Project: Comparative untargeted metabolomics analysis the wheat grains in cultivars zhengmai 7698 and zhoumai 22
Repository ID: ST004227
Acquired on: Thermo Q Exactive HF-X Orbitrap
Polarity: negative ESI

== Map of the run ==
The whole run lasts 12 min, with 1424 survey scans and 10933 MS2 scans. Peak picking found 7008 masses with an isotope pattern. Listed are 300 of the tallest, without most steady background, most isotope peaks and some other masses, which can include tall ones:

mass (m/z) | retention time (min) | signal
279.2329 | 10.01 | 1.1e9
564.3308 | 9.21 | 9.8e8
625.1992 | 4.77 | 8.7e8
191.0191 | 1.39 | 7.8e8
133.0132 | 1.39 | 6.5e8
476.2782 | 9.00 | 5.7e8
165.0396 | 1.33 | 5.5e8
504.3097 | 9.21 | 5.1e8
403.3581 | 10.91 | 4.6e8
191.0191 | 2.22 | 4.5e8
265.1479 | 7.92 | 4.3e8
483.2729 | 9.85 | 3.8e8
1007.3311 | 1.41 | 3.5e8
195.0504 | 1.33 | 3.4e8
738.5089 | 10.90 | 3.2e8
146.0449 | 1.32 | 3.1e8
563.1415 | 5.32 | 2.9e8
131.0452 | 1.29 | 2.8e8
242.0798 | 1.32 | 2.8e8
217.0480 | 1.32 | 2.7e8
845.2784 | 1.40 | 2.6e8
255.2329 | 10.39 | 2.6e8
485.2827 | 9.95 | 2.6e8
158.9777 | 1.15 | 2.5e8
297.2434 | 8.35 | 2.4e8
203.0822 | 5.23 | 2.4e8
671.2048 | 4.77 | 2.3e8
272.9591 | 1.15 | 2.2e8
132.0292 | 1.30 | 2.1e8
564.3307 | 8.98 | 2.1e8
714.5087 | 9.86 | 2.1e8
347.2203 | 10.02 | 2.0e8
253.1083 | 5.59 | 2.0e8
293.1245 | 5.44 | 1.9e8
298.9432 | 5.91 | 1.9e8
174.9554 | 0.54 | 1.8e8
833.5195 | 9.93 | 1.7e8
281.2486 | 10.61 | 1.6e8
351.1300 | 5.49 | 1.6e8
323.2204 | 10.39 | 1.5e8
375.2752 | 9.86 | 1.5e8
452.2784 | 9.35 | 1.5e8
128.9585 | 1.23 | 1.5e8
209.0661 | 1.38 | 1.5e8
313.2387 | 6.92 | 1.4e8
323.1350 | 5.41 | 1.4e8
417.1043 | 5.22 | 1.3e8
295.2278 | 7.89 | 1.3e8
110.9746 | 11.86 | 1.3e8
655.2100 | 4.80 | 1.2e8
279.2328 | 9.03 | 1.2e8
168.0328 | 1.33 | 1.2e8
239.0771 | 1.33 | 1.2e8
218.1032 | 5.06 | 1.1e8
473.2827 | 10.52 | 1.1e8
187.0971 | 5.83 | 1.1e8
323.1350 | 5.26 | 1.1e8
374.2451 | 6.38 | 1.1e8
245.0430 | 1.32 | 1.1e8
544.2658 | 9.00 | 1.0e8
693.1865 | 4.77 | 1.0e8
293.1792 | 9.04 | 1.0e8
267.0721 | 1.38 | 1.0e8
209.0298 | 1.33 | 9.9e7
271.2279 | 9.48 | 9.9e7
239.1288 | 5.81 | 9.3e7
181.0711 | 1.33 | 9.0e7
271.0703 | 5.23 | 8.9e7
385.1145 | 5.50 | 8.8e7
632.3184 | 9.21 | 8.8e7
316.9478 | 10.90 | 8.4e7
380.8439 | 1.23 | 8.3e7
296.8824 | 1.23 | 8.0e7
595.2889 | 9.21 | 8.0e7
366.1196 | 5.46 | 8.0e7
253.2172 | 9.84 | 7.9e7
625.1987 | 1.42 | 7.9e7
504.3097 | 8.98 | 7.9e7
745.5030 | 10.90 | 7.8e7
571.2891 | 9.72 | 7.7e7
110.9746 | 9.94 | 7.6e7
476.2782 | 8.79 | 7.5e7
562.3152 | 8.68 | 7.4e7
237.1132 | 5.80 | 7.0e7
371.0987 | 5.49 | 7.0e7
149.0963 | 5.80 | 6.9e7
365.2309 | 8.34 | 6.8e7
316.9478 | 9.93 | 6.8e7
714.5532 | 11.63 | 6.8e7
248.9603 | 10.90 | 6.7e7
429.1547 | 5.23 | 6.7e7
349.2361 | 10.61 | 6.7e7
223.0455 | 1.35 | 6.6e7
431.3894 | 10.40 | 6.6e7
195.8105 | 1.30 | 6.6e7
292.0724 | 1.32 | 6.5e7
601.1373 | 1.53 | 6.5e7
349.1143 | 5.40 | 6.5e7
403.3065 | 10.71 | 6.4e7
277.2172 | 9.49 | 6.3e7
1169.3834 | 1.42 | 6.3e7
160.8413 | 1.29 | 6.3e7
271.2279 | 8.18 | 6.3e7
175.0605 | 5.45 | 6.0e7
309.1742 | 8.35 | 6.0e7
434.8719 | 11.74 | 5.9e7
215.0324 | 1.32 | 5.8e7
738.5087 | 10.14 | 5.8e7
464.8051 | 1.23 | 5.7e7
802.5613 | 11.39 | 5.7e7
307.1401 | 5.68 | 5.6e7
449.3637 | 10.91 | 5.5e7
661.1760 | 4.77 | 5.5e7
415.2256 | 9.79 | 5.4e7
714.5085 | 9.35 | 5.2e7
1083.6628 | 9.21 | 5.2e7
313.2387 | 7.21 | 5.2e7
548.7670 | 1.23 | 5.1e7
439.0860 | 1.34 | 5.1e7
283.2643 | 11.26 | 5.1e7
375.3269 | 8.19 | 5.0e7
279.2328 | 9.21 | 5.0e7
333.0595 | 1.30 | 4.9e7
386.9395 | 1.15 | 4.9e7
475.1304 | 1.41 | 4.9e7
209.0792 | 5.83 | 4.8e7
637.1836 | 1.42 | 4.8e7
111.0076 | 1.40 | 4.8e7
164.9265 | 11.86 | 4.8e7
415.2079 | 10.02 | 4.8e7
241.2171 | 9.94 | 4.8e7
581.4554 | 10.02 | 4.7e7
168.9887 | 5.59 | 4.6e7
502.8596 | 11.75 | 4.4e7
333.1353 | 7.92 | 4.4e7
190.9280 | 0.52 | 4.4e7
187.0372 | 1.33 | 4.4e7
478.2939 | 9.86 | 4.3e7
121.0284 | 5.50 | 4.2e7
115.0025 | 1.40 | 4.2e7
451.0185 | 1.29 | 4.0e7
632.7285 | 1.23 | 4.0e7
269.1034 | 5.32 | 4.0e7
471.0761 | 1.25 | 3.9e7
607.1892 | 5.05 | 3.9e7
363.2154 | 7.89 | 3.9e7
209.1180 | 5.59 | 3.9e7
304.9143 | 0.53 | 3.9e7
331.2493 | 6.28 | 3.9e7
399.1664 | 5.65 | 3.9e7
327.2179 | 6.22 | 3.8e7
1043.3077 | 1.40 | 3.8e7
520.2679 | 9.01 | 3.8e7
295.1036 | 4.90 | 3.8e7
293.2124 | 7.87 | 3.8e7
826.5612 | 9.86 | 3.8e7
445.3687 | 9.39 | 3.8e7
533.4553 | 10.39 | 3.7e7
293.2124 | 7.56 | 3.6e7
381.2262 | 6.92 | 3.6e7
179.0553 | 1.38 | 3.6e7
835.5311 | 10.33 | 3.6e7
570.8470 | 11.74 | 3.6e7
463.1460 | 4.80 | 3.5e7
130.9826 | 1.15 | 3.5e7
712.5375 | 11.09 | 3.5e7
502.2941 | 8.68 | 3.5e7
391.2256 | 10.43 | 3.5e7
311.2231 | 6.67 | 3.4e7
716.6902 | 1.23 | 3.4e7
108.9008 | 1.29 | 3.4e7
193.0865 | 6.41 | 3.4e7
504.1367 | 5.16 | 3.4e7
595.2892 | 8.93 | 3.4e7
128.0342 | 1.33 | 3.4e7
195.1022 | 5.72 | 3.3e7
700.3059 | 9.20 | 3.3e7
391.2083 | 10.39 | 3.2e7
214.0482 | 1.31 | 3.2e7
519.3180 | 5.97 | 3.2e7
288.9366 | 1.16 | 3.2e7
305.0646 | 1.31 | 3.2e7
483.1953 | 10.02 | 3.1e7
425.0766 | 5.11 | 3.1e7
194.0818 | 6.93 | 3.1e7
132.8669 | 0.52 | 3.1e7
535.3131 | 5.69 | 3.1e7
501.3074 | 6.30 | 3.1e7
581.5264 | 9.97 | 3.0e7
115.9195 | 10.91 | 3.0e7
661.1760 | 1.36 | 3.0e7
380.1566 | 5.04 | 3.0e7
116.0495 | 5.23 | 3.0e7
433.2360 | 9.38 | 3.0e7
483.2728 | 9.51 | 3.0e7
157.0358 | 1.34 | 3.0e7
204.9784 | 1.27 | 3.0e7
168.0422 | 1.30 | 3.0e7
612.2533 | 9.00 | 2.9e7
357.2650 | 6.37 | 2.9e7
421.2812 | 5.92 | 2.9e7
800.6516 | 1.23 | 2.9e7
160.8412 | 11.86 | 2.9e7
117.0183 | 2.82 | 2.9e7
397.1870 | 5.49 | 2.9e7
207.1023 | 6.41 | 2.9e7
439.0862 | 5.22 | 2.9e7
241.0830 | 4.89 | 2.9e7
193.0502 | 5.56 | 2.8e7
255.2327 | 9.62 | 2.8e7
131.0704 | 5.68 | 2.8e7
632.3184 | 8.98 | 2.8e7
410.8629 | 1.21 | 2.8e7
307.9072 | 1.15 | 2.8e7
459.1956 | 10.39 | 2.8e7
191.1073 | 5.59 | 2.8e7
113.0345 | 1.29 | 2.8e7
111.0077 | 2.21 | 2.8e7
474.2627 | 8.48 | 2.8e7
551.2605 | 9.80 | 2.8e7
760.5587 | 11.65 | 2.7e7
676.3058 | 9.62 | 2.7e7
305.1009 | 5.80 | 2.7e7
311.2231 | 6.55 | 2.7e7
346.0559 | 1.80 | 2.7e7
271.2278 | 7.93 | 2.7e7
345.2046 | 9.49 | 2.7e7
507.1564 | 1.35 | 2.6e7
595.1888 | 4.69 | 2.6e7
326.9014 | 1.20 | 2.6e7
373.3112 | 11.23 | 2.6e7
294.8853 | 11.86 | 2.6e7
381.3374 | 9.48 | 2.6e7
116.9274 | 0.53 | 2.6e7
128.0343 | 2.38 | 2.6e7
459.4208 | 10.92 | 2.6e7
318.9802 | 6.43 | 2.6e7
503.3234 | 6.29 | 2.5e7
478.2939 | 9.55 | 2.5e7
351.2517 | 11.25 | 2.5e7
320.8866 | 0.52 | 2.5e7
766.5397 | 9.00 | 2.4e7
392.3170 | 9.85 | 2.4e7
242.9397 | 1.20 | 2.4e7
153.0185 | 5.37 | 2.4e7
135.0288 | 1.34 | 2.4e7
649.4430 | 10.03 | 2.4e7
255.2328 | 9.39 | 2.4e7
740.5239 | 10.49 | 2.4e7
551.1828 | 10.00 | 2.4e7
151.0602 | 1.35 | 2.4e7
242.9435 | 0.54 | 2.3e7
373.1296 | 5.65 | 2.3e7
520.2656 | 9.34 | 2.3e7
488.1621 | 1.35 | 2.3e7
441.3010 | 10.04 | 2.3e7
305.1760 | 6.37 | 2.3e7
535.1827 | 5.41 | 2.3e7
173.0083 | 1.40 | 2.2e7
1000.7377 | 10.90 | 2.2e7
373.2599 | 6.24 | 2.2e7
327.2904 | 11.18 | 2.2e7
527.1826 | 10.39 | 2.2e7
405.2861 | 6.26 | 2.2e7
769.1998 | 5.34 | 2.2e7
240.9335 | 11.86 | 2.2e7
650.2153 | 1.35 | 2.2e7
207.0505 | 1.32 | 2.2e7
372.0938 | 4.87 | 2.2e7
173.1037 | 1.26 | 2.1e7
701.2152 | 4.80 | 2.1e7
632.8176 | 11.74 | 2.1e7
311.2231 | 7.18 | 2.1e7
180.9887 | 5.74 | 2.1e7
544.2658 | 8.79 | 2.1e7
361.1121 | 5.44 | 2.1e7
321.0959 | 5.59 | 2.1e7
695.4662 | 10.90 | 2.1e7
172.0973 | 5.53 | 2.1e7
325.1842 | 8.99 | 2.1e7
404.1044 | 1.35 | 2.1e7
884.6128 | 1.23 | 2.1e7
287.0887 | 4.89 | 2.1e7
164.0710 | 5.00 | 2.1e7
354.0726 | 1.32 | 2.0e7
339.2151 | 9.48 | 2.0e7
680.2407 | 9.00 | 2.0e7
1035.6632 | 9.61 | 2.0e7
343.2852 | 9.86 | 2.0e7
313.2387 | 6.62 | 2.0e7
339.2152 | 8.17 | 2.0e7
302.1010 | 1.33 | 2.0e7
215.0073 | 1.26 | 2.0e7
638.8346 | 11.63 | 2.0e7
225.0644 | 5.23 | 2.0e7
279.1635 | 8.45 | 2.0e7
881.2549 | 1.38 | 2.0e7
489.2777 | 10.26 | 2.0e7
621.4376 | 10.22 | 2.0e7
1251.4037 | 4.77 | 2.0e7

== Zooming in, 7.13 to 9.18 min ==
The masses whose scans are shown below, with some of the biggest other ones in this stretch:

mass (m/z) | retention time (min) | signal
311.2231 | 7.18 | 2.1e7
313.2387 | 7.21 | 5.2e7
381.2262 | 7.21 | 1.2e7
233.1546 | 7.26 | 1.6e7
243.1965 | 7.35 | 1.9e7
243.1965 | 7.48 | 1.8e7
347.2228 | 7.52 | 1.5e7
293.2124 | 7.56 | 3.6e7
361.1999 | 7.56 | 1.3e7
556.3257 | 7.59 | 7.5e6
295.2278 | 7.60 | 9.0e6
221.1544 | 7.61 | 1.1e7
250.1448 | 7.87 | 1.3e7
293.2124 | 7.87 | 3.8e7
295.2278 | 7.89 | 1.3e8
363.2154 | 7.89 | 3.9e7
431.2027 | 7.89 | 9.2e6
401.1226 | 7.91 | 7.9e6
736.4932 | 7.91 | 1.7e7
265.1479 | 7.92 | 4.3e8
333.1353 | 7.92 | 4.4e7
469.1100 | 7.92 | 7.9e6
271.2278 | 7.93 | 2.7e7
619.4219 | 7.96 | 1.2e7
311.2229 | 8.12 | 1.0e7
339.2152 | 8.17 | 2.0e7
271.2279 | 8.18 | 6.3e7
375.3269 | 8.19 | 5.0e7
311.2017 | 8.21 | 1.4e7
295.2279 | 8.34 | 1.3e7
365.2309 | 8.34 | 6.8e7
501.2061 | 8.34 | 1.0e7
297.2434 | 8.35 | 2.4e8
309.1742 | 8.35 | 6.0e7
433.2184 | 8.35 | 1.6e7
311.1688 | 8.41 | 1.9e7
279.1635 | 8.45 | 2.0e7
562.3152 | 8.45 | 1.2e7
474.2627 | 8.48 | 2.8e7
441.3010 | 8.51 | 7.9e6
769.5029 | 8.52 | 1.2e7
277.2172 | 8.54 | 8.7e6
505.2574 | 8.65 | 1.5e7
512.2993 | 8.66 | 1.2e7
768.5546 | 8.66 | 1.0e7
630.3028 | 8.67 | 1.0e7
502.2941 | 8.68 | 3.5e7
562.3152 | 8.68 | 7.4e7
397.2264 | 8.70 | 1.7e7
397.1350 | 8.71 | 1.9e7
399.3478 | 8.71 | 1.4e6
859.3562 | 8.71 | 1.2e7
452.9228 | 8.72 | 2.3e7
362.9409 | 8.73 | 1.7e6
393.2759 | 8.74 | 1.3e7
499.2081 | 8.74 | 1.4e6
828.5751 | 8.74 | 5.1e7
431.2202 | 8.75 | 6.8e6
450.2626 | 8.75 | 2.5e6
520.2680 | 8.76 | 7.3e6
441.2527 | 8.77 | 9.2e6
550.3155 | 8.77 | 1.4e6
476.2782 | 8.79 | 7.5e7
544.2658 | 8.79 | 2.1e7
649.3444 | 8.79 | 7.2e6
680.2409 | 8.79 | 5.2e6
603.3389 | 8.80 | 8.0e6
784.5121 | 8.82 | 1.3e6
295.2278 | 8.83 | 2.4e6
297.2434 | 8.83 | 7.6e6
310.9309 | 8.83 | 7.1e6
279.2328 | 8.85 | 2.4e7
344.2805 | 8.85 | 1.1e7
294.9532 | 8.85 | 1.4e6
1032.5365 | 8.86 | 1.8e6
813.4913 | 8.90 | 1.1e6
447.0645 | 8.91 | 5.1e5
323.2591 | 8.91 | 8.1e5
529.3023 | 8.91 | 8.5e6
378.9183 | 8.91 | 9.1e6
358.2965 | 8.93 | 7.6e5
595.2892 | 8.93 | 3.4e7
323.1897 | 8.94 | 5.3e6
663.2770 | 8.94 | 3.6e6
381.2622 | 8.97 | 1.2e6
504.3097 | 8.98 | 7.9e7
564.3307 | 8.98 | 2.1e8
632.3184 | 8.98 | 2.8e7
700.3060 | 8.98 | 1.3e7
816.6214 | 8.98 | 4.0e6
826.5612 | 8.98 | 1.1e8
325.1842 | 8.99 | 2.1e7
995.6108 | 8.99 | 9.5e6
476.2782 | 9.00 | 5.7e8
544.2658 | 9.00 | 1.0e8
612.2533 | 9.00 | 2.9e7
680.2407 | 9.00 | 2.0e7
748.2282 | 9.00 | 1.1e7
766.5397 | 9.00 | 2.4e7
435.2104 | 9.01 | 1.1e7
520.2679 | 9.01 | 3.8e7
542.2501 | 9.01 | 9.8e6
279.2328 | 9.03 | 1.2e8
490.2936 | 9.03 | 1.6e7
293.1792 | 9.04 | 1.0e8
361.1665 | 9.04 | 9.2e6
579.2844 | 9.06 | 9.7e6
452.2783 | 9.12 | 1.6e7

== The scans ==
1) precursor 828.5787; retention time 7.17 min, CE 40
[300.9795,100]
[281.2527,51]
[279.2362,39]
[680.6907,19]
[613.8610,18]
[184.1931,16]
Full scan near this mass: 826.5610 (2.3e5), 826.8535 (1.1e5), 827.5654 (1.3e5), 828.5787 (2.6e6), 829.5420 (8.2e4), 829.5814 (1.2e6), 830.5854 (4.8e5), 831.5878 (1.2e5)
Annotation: Tentative composition C45H83NO10P-. A better scan would help confirm this. Much of the strong signal is not assigned to this ion.

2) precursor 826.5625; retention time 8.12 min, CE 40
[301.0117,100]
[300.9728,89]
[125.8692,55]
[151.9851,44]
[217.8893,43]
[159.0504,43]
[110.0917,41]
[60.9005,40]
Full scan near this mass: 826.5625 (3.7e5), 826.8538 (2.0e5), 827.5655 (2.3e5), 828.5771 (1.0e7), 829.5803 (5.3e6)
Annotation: Tentative composition C45H81NO10P-. A better scan would help confirm this.

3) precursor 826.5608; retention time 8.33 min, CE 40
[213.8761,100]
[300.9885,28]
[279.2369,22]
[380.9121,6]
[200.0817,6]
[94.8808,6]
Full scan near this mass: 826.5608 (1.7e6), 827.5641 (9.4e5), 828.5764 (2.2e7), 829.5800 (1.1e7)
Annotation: Tentative composition C45H81NO10P-. Much of the strong signal is not assigned to this ion.

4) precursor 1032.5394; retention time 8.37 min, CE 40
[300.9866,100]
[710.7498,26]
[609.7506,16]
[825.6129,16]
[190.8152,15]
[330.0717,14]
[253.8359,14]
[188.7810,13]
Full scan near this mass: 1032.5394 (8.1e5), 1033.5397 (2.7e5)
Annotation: Tentatively Tomatine, CC1CCC2(NC1)OC1CC3C4CCC5CC(OC6OC(CO)C(OC7OC(CO)C(O)C(OC8OCC(O)C(O)C8O)C7OC7OC(CO)C(O)C(O)C7O)C(O)C6O)CCC5(C)C4CCC3(C)C1C2C or a related isomer (C50H83NO21, [M-H]-).
Candidates for C50H83NO21 [M-H]-, with the chance of each: Tomatine, CC1CCC2(NC1)OC1CC3C4CCC5CC(OC6OC(CO)C(OC7OC(CO)C(O)C(OC8OCC(O)C(O)C8O)C7OC7OC(CO)C(O)C(O)C7O)C(O)C6O)CCC5(C)C4CCC3(C)C1C2C (45%); other (55%)
Peak assignments: m/z 330.0717 C17H14O7-•

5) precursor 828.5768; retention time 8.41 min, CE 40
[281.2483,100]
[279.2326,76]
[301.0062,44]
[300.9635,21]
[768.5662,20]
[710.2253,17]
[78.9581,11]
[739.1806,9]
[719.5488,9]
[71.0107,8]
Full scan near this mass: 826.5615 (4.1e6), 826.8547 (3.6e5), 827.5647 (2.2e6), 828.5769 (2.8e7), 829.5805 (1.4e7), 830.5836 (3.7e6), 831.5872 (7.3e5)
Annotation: Tentative composition C45H83NO10P-.

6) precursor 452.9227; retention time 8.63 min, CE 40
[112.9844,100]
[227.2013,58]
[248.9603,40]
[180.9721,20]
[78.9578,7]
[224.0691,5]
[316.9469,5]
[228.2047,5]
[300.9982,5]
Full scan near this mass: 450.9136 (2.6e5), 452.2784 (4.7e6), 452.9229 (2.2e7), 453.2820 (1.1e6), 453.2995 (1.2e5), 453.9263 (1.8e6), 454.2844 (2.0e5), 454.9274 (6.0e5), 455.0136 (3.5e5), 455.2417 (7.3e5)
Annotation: Likely inorganic or metal-containing ion.

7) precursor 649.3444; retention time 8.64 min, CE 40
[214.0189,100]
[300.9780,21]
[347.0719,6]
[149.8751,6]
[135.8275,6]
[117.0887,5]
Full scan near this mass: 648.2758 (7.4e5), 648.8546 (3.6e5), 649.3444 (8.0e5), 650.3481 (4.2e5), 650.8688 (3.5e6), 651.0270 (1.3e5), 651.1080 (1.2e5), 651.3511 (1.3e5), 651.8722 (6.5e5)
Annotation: Tentative composition C31H53O14-. A better scan would help confirm this.

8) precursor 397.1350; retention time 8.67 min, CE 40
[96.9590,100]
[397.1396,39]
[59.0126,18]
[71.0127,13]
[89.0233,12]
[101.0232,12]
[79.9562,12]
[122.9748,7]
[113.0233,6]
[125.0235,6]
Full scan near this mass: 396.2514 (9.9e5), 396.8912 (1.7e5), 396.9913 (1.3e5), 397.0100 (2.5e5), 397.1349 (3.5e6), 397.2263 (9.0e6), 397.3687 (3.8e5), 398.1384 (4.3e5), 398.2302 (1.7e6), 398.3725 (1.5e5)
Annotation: Composition C15H25O12-; not identified further. The spectrum may be mixed.

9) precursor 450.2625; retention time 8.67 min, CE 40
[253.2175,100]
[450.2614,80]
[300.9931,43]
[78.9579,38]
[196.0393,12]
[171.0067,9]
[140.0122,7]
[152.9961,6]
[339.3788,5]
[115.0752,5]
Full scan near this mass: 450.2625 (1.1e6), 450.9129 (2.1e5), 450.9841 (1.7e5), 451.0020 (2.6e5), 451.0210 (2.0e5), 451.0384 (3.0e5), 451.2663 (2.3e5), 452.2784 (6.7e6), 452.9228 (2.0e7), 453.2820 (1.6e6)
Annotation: Lipid: LPE 16:1 (C21H42NO7P, [M-H]-). The chain is known only by its carbons and double bonds.
Peak assignments: m/z 78.9579 O3P-; m/z 115.0752 C6H11O2-; m/z 450.2614 C21H41NO7P- (precursor)

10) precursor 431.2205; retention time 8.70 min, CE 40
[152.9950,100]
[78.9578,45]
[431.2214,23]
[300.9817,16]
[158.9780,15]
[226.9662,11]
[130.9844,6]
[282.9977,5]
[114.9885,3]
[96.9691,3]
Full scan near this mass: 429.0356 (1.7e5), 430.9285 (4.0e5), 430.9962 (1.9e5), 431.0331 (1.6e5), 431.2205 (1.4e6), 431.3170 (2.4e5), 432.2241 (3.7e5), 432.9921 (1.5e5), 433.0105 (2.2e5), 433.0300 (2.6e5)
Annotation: Tentatively the lipid LPA 18:3 (C21H37O7P, [M-H]-).
Peak assignments: m/z 78.9578 O3P-; m/z 152.9950 C3H6O5P-; m/z 431.2214 C21H36O7P- (precursor)

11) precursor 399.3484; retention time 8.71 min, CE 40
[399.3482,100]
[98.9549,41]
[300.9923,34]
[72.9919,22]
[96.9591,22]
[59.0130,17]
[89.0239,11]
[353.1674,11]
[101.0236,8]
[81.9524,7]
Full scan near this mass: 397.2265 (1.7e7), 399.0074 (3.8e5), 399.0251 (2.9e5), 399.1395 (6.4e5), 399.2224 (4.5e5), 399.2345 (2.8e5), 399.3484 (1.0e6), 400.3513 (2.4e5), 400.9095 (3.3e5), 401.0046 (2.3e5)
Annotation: No confident match or formula. The spectrum may be mixed.

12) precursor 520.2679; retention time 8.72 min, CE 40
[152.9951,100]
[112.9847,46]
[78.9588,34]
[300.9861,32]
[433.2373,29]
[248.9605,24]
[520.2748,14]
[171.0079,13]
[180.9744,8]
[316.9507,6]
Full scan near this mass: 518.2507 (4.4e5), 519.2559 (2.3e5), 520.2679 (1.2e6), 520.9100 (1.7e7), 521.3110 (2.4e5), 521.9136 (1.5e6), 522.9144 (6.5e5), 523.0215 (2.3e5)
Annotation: Composition C24H43NO9P-; not identified further. Likely class: Glycerophospholipids.
Peak assignments: m/z 78.9588 O3P-; m/z 152.9951 C3H6O5P-

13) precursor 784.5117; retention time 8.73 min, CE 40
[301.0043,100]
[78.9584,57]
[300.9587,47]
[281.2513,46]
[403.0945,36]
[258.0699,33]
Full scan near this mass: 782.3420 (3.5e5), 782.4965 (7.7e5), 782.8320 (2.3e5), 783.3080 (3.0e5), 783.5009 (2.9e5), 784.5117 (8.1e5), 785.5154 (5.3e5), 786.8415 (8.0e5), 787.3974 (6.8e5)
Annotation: Tentative composition C42H75NO10P-. A better scan would help confirm this.

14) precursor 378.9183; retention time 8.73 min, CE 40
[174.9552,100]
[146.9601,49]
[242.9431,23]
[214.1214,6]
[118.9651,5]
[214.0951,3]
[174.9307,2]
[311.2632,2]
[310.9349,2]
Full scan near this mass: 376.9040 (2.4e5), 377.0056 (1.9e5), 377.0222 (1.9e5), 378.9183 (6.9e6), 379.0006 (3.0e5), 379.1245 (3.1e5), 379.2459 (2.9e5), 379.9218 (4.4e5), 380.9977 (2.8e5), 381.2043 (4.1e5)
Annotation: Likely inorganic or metal-containing ion.

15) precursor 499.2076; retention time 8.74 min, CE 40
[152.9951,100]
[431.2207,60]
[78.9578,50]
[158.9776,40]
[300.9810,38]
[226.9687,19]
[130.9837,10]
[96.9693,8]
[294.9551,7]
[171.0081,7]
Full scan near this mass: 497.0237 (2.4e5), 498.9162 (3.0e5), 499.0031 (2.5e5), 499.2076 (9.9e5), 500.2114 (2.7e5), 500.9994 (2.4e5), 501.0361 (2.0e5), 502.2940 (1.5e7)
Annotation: Comes out with scan 10, and the two masses fit one molecule, C21H37O7P, as [M-H]- there and [M-H+HCOONa]- here. The ion is then C22H37NaO9P-.

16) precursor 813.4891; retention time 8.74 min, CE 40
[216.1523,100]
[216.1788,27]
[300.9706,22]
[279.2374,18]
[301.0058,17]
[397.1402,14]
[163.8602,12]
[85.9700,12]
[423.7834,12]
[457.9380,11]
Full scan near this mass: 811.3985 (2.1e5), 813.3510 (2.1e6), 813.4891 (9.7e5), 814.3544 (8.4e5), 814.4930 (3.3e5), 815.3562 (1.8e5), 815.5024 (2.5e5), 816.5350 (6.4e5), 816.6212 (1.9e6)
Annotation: Tentative composition C43H74O12P-. This ion alone may not settle the call. The spectrum may be mixed.

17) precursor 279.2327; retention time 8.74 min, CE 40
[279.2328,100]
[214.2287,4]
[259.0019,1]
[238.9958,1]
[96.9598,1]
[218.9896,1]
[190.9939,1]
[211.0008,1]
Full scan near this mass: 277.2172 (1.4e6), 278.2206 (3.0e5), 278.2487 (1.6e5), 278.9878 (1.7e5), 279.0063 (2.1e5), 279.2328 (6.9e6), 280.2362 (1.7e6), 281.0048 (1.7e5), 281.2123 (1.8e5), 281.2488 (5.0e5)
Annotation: Tentative composition C18H31O2-. A better scan would help confirm this.

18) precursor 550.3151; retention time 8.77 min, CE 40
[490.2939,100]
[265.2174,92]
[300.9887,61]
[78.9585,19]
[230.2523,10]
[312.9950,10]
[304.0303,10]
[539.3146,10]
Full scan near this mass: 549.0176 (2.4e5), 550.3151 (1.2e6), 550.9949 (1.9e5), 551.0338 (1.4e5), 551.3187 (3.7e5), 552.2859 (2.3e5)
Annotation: [M+HCOO]- of LPC 17:2, C25H48NO7P (rule-based lipid annotation). The chain is known only by its carbons and double bonds.
Peak assignments: m/z 78.9585 O3P-

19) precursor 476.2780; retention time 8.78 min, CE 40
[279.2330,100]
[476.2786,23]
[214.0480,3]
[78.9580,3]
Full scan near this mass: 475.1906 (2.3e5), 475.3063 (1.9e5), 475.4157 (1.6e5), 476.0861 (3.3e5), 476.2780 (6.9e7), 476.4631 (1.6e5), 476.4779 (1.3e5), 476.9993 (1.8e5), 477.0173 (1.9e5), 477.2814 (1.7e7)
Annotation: LPE 18:2, C23H44NO7P, [M-H]-; lysophosphatidylethanolamine by its class-specific fragments.

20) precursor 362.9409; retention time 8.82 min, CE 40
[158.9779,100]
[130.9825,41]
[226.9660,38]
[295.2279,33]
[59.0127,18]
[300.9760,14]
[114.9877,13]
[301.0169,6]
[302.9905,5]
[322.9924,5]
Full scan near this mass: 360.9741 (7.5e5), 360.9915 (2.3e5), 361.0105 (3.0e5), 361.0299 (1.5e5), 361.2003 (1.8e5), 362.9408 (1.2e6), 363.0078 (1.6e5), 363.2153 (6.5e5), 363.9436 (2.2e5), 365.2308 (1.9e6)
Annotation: Likely inorganic or metal-containing ion.

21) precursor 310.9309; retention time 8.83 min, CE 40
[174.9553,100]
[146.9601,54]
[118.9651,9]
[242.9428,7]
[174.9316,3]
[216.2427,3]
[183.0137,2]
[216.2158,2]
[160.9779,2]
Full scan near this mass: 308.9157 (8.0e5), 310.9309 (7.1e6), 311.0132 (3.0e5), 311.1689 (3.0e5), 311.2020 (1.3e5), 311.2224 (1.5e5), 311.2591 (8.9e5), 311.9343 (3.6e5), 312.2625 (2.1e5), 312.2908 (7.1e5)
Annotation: Likely inorganic or metal-containing ion.

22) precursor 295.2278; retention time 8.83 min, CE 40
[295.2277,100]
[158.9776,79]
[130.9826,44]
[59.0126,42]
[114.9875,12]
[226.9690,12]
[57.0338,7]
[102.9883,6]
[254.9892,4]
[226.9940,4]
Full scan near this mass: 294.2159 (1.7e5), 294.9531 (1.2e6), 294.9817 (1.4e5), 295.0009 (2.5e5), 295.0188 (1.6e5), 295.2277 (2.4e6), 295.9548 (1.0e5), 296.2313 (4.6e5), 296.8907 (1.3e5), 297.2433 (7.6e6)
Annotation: Tentative composition C18H31O3-. Much of the strong signal is not assigned to this ion.

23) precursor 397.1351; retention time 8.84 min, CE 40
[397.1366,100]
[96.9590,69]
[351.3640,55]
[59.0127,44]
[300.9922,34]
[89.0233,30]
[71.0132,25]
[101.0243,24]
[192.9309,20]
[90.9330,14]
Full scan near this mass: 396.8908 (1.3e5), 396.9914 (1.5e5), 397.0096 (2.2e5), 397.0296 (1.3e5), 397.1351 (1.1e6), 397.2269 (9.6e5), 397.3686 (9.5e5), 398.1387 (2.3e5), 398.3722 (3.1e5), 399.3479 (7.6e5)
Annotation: Not annotated. The spectrum may be mixed.

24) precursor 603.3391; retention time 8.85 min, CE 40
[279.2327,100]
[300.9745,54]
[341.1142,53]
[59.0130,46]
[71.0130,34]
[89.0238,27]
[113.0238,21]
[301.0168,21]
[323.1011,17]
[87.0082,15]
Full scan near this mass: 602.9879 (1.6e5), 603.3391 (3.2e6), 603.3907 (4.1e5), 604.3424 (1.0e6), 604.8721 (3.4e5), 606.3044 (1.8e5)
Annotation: Tentative composition C30H51O12-. This ion alone may not settle the call.

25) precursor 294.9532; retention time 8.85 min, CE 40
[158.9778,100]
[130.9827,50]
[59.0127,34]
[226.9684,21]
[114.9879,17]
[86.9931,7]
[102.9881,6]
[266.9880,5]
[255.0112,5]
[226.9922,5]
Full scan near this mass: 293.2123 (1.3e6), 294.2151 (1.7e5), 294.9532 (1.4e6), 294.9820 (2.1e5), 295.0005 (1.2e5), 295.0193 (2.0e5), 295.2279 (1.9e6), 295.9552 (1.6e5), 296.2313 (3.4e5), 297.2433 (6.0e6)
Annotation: Likely inorganic or metal-containing ion. The spectrum may be mixed.

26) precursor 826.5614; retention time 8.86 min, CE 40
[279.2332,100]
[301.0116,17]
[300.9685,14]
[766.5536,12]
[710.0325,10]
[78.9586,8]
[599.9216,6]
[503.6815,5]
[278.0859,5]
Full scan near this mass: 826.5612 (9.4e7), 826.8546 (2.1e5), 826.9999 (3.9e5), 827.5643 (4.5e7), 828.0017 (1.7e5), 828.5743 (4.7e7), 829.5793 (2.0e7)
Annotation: Tentative composition C45H81NO10P-.

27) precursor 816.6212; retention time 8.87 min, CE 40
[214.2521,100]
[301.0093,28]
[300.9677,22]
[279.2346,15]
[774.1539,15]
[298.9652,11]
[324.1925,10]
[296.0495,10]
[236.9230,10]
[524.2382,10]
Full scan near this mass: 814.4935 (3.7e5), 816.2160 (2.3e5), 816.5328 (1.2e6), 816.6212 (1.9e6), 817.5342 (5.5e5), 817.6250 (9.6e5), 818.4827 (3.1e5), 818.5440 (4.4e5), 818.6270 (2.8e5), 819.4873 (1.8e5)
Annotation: Tentative composition C45H86NO11-. This ion alone may not settle the call.

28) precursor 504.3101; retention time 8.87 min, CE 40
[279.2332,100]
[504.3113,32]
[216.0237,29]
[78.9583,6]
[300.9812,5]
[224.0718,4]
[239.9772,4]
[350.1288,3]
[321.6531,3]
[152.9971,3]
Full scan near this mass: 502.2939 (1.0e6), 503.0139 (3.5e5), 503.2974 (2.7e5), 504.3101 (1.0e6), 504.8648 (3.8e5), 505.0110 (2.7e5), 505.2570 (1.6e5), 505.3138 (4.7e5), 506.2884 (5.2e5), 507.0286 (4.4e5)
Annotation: Composition C25H47NO7P-; not identified further. This ion alone may not settle the call.

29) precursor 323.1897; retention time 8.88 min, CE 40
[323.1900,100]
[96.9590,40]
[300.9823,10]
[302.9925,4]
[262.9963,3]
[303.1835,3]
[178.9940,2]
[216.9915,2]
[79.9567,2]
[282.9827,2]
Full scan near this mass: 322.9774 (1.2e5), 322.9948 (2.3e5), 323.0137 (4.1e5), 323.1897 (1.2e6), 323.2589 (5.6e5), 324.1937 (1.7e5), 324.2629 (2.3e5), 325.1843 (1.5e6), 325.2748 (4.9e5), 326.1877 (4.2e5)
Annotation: Tentative formulas, best first: C15H31O5S-, score 0.18. The spectrum may be mixed.

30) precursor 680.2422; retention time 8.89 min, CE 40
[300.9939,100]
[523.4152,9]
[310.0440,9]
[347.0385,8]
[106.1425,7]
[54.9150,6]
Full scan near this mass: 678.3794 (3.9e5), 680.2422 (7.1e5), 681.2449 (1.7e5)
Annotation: Not annotated.

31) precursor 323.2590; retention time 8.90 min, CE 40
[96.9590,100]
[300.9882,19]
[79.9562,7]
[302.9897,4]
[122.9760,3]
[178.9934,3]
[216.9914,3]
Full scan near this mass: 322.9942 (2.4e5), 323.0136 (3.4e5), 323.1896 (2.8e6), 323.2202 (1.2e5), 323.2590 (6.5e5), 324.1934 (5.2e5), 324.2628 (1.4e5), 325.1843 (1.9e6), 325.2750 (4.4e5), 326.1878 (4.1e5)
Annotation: Tentative composition C20H35O3-. This ion alone may not settle the call. The spectrum may be mixed.

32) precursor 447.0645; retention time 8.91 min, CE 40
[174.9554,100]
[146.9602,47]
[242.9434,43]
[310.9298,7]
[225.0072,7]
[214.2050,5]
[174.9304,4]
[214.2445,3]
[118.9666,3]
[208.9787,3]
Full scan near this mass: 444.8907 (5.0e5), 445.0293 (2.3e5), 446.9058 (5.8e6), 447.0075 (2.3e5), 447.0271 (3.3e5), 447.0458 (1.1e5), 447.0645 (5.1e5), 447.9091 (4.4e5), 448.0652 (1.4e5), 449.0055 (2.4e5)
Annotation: Likely inorganic or metal-containing ion. The spectrum may be mixed.

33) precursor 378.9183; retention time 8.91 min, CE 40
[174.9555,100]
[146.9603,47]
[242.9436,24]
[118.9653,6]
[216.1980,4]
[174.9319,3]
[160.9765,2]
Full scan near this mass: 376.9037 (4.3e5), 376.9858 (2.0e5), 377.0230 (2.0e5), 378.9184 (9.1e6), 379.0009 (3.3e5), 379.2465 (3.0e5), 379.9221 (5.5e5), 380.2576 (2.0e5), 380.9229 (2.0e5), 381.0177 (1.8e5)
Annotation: Likely inorganic or metal-containing ion.

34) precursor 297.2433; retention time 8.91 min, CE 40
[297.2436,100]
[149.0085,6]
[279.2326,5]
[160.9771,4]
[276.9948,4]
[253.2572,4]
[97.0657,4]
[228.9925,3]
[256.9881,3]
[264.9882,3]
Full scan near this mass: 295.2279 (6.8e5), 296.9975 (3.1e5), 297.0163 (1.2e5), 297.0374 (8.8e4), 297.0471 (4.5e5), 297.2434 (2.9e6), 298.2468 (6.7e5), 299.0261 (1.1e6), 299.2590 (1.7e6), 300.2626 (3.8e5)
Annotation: No confident match or formula.

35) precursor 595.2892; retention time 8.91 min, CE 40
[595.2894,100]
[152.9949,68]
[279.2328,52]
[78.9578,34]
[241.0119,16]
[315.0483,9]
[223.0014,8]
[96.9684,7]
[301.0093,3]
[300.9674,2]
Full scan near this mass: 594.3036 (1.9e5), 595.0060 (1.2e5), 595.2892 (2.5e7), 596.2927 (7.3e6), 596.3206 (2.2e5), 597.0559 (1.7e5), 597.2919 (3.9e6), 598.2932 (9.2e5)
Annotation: [M-H]- of LPI 18:2, C27H49O12P (rule-based lipid annotation). The chain is known only by its carbons and double bonds.
Peak assignments: m/z 78.9578 O3P-; m/z 96.9684 H2O4P-; m/z 152.9949 C3H6O5P-; m/z 301.0093 C11H10O8P-; m/z 315.0483 C16H11O7-; m/z 595.2894 C27H48O12P- (precursor)

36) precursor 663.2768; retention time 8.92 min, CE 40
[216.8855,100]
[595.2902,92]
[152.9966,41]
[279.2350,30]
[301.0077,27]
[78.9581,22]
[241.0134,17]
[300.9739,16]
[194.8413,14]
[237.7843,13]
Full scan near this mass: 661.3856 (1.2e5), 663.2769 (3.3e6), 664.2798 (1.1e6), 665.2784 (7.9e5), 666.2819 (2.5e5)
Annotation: Appears at about the same time as scan 35, and together they fit one molecule, C27H49O12P, as [M-H]- there and [M-H+HCOONa]- here. That would make the ion C28H49NaO14P-.

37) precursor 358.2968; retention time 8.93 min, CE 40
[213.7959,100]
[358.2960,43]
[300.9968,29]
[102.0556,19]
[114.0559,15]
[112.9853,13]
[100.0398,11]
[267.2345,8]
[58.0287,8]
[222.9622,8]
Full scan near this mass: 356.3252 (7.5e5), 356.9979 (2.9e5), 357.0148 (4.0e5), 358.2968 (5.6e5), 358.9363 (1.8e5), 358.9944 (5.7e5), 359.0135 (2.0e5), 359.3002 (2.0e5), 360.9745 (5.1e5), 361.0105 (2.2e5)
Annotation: Tentative composition C20H40NO4-. A better scan would help confirm this. Much of the strong signal is not assigned to this ion. The spectrum may be mixed.

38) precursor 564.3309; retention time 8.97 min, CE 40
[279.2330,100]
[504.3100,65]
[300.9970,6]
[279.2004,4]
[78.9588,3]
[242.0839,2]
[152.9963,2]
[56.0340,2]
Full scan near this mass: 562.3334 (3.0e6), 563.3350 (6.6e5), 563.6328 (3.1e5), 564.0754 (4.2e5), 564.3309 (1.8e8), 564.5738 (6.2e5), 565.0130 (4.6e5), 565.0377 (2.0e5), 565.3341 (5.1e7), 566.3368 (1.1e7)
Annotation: LPC 18:2, C26H50NO7P, [M+HCOO]-; lysophosphatidylcholine by its class-specific fragments.

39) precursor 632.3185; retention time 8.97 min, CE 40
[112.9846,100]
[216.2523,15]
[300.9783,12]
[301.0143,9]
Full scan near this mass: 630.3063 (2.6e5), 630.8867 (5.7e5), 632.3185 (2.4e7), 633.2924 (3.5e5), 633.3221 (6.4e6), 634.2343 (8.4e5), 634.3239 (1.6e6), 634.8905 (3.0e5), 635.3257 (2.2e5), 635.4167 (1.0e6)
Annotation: Elutes with scan 38, and together they fit one molecule, C26H50NO7P, as [M+HCOO]- there and [M+HCOO+HCOONa]- here. So this ion is probably C28H52NNaO11P-.
Peak assignments: m/z 112.9846 C2H2NaO4-

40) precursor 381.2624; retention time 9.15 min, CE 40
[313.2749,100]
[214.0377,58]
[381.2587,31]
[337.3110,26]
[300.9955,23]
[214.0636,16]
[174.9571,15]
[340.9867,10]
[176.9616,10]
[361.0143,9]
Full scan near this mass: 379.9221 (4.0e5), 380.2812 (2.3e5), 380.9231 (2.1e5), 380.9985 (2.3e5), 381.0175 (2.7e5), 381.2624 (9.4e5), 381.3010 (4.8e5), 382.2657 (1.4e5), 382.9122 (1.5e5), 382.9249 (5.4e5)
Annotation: Tentative composition C20H38NaO5-. This ion alone may not settle the call. The spectrum may be mixed.

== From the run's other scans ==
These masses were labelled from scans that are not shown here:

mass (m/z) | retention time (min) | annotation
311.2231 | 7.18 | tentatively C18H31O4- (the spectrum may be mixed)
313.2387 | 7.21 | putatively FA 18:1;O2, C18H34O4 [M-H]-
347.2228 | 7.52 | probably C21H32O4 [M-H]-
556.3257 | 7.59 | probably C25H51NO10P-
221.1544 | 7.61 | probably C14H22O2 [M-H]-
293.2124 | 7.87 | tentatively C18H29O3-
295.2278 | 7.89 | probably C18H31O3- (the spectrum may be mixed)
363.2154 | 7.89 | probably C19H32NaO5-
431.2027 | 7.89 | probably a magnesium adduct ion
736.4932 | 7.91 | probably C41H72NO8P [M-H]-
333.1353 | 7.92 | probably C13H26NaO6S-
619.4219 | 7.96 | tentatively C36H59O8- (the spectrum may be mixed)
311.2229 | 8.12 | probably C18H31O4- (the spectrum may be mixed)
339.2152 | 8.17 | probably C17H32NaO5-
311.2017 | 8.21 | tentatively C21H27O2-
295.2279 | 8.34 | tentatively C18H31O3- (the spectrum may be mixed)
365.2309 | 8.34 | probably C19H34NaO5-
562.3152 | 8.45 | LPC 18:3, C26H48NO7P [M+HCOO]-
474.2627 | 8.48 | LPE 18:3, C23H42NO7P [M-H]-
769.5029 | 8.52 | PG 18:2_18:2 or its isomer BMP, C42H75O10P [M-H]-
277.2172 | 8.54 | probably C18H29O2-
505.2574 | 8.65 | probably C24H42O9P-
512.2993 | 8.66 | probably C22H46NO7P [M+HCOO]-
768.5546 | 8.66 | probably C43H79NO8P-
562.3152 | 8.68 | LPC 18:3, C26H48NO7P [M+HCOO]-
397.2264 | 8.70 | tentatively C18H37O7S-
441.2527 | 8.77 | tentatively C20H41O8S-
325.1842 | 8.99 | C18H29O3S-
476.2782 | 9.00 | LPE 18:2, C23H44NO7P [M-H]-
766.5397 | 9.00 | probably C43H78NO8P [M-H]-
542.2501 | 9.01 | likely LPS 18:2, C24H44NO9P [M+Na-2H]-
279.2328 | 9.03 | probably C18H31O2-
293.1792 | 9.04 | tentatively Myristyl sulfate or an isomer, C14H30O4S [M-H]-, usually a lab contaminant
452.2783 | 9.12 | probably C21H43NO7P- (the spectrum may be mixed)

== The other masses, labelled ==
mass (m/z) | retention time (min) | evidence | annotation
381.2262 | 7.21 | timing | probably [M-H+HCOONa]- of the molecule that gives 313.2387 (putatively FA 18:1;O2)
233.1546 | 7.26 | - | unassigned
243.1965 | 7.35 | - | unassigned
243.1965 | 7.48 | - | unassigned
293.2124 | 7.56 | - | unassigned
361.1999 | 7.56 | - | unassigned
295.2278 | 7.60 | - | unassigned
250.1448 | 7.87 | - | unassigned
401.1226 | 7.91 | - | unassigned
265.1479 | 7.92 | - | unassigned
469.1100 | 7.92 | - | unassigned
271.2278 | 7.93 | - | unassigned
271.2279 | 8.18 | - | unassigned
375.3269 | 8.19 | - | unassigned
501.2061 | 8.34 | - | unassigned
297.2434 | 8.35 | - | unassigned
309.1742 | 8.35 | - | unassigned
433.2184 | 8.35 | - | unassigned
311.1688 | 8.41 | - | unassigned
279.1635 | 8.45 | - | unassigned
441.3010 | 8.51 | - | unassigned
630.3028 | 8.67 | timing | probably [M+HCOO+HCOONa]- of the molecule that gives 562.3152 (LPC 18:3)
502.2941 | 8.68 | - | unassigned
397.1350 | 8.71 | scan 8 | probably C15H25O12- (the spectrum may be mixed)
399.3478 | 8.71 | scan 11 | unassigned
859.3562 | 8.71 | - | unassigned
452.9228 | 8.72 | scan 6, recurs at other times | probably an inorganic or metal-containing ion (perhaps background, or a peak's tail)
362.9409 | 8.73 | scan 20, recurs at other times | probably an inorganic or metal-containing ion (perhaps background, or a peak's tail)
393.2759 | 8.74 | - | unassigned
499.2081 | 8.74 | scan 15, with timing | probably [M-H+HCOONa]- of the molecule that gives 431.2202 (tentatively LPA 18:3)
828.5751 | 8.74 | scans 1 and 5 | tentatively C45H83NO10P- (the spectrum may be mixed)
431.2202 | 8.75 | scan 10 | tentatively LPA 18:3, C21H37O7P [M-H]-
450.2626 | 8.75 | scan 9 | LPE 16:1, C21H42NO7P [M-H]-
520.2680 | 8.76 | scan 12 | C24H43NO9P-
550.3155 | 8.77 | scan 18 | LPC 17:2, C25H48NO7P [M+HCOO]-
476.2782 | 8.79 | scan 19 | LPE 18:2, C23H44NO7P [M-H]-
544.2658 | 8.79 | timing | probably [M-H+HCOONa]- of the molecule that gives 476.2782 (LPE 18:2)
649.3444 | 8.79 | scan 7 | tentatively C31H53O14-
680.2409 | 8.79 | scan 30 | unassigned
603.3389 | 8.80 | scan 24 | tentatively C30H51O12-
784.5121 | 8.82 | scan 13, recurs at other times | tentatively C42H75NO10P- (perhaps background, or a peak's tail)
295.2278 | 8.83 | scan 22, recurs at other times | tentatively C18H31O3- (the spectrum may be mixed) (perhaps background, or a peak's tail)
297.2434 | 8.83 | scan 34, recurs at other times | unassigned (perhaps background, or a peak's tail)
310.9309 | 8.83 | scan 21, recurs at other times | probably an inorganic or metal-containing ion (perhaps background, or a peak's tail)
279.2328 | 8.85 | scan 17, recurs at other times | tentatively C18H31O2- (perhaps background, or a peak's tail)
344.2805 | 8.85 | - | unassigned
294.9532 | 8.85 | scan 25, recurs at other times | probably an inorganic or metal-containing ion (perhaps background, or a peak's tail)
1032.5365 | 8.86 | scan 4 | tentatively Tomatine or an isomer, C50H83NO21 [M-H]-
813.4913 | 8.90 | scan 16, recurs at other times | tentatively C43H74O12P- (the spectrum may be mixed) (perhaps background, or a peak's tail)
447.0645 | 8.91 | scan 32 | probably an inorganic or metal-containing ion
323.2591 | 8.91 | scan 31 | tentatively C20H35O3- (the spectrum may be mixed)
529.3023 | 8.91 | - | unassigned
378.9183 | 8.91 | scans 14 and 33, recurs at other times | probably an inorganic or metal-containing ion (perhaps background, or a peak's tail)
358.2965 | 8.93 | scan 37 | tentatively C20H40NO4- (the spectrum may be mixed)
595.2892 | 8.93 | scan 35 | LPI 18:2, C27H49O12P [M-H]-
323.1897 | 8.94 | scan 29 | unassigned
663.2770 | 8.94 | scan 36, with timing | probably [M-H+HCOONa]- of the molecule that gives 595.2892 (LPI 18:2)
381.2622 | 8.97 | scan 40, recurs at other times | tentatively C20H38NaO5- (the spectrum may be mixed) (perhaps background, or a peak's tail)
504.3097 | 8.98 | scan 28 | probably C25H47NO7P-
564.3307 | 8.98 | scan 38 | LPC 18:2, C26H50NO7P [M+HCOO]-
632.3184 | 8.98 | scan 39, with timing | probably [M+HCOO+HCOONa]- of the molecule that gives 564.3307 (LPC 18:2)
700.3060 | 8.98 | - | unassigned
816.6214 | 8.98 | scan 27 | tentatively C45H86NO11-
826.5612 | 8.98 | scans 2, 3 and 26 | tentatively C45H81NO10P-
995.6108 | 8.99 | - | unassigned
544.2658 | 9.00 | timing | probably [M-H+HCOONa]- of the molecule that gives 476.2782 (LPE 18:2)
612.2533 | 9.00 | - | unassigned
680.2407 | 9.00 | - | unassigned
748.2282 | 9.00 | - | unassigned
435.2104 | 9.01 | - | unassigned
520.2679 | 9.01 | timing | probably [M-H]- of the molecule that gives 542.2501 (likely LPS 18:2)
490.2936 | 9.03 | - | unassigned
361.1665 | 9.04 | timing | probably [M-H+HCOONa]- of the molecule that gives 293.1792 (tentatively Myristyl sulfate or an isomer), usually a lab contaminant
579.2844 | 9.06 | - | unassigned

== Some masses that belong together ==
- At 7.21 min, 2 masses probably come from one molecule, putatively FA 18:1;O2 (C18H34O4): 313.2387 [M-H]- and 381.2262 [M-H+HCOONa]-.
- At 8.68 min, 2 masses probably come from one molecule, LPC 18:3 (C26H48NO7P): 562.3152 [M+HCOO]- and 630.3028 [M+HCOO+HCOONa]-.
- At 8.75 min, 2 masses probably come from one molecule, tentatively LPA 18:3 (C21H37O7P): 431.2202 [M-H]- and 499.2081 [M-H+HCOONa]-.
- At 8.79 min, 2 masses probably come from one molecule, LPE 18:2 (C23H44NO7P): 476.2782 [M-H]- and 544.2658 [M-H+HCOONa]-.
- At 8.93 min, 2 masses probably come from one molecule, LPI 18:2 (C27H49O12P): 595.2892 [M-H]- and 663.2770 [M-H+HCOONa]-.
- At 8.98 min, 2 masses probably come from one molecule, LPC 18:2 (C26H50NO7P): 564.3307 [M+HCOO]- and 632.3184 [M+HCOO+HCOONa]-.
- At 9.00 min, 2 masses probably come from one molecule, LPE 18:2 (C23H44NO7P): 476.2782 [M-H]- and 544.2658 [M-H+HCOONa]-.
- At 9.01 min, 2 masses probably come from one molecule, likely LPS 18:2 (C24H44NO9P): 542.2501 [M+Na-2H]- and 520.2679 [M-H]-.
- At 9.04 min, 2 masses probably come from one molecule, tentatively Myristyl sulfate or an isomer (C14H30O4S), usually a lab contaminant: 293.1792 [M-H]- and 361.1665 [M-H+HCOONa]-.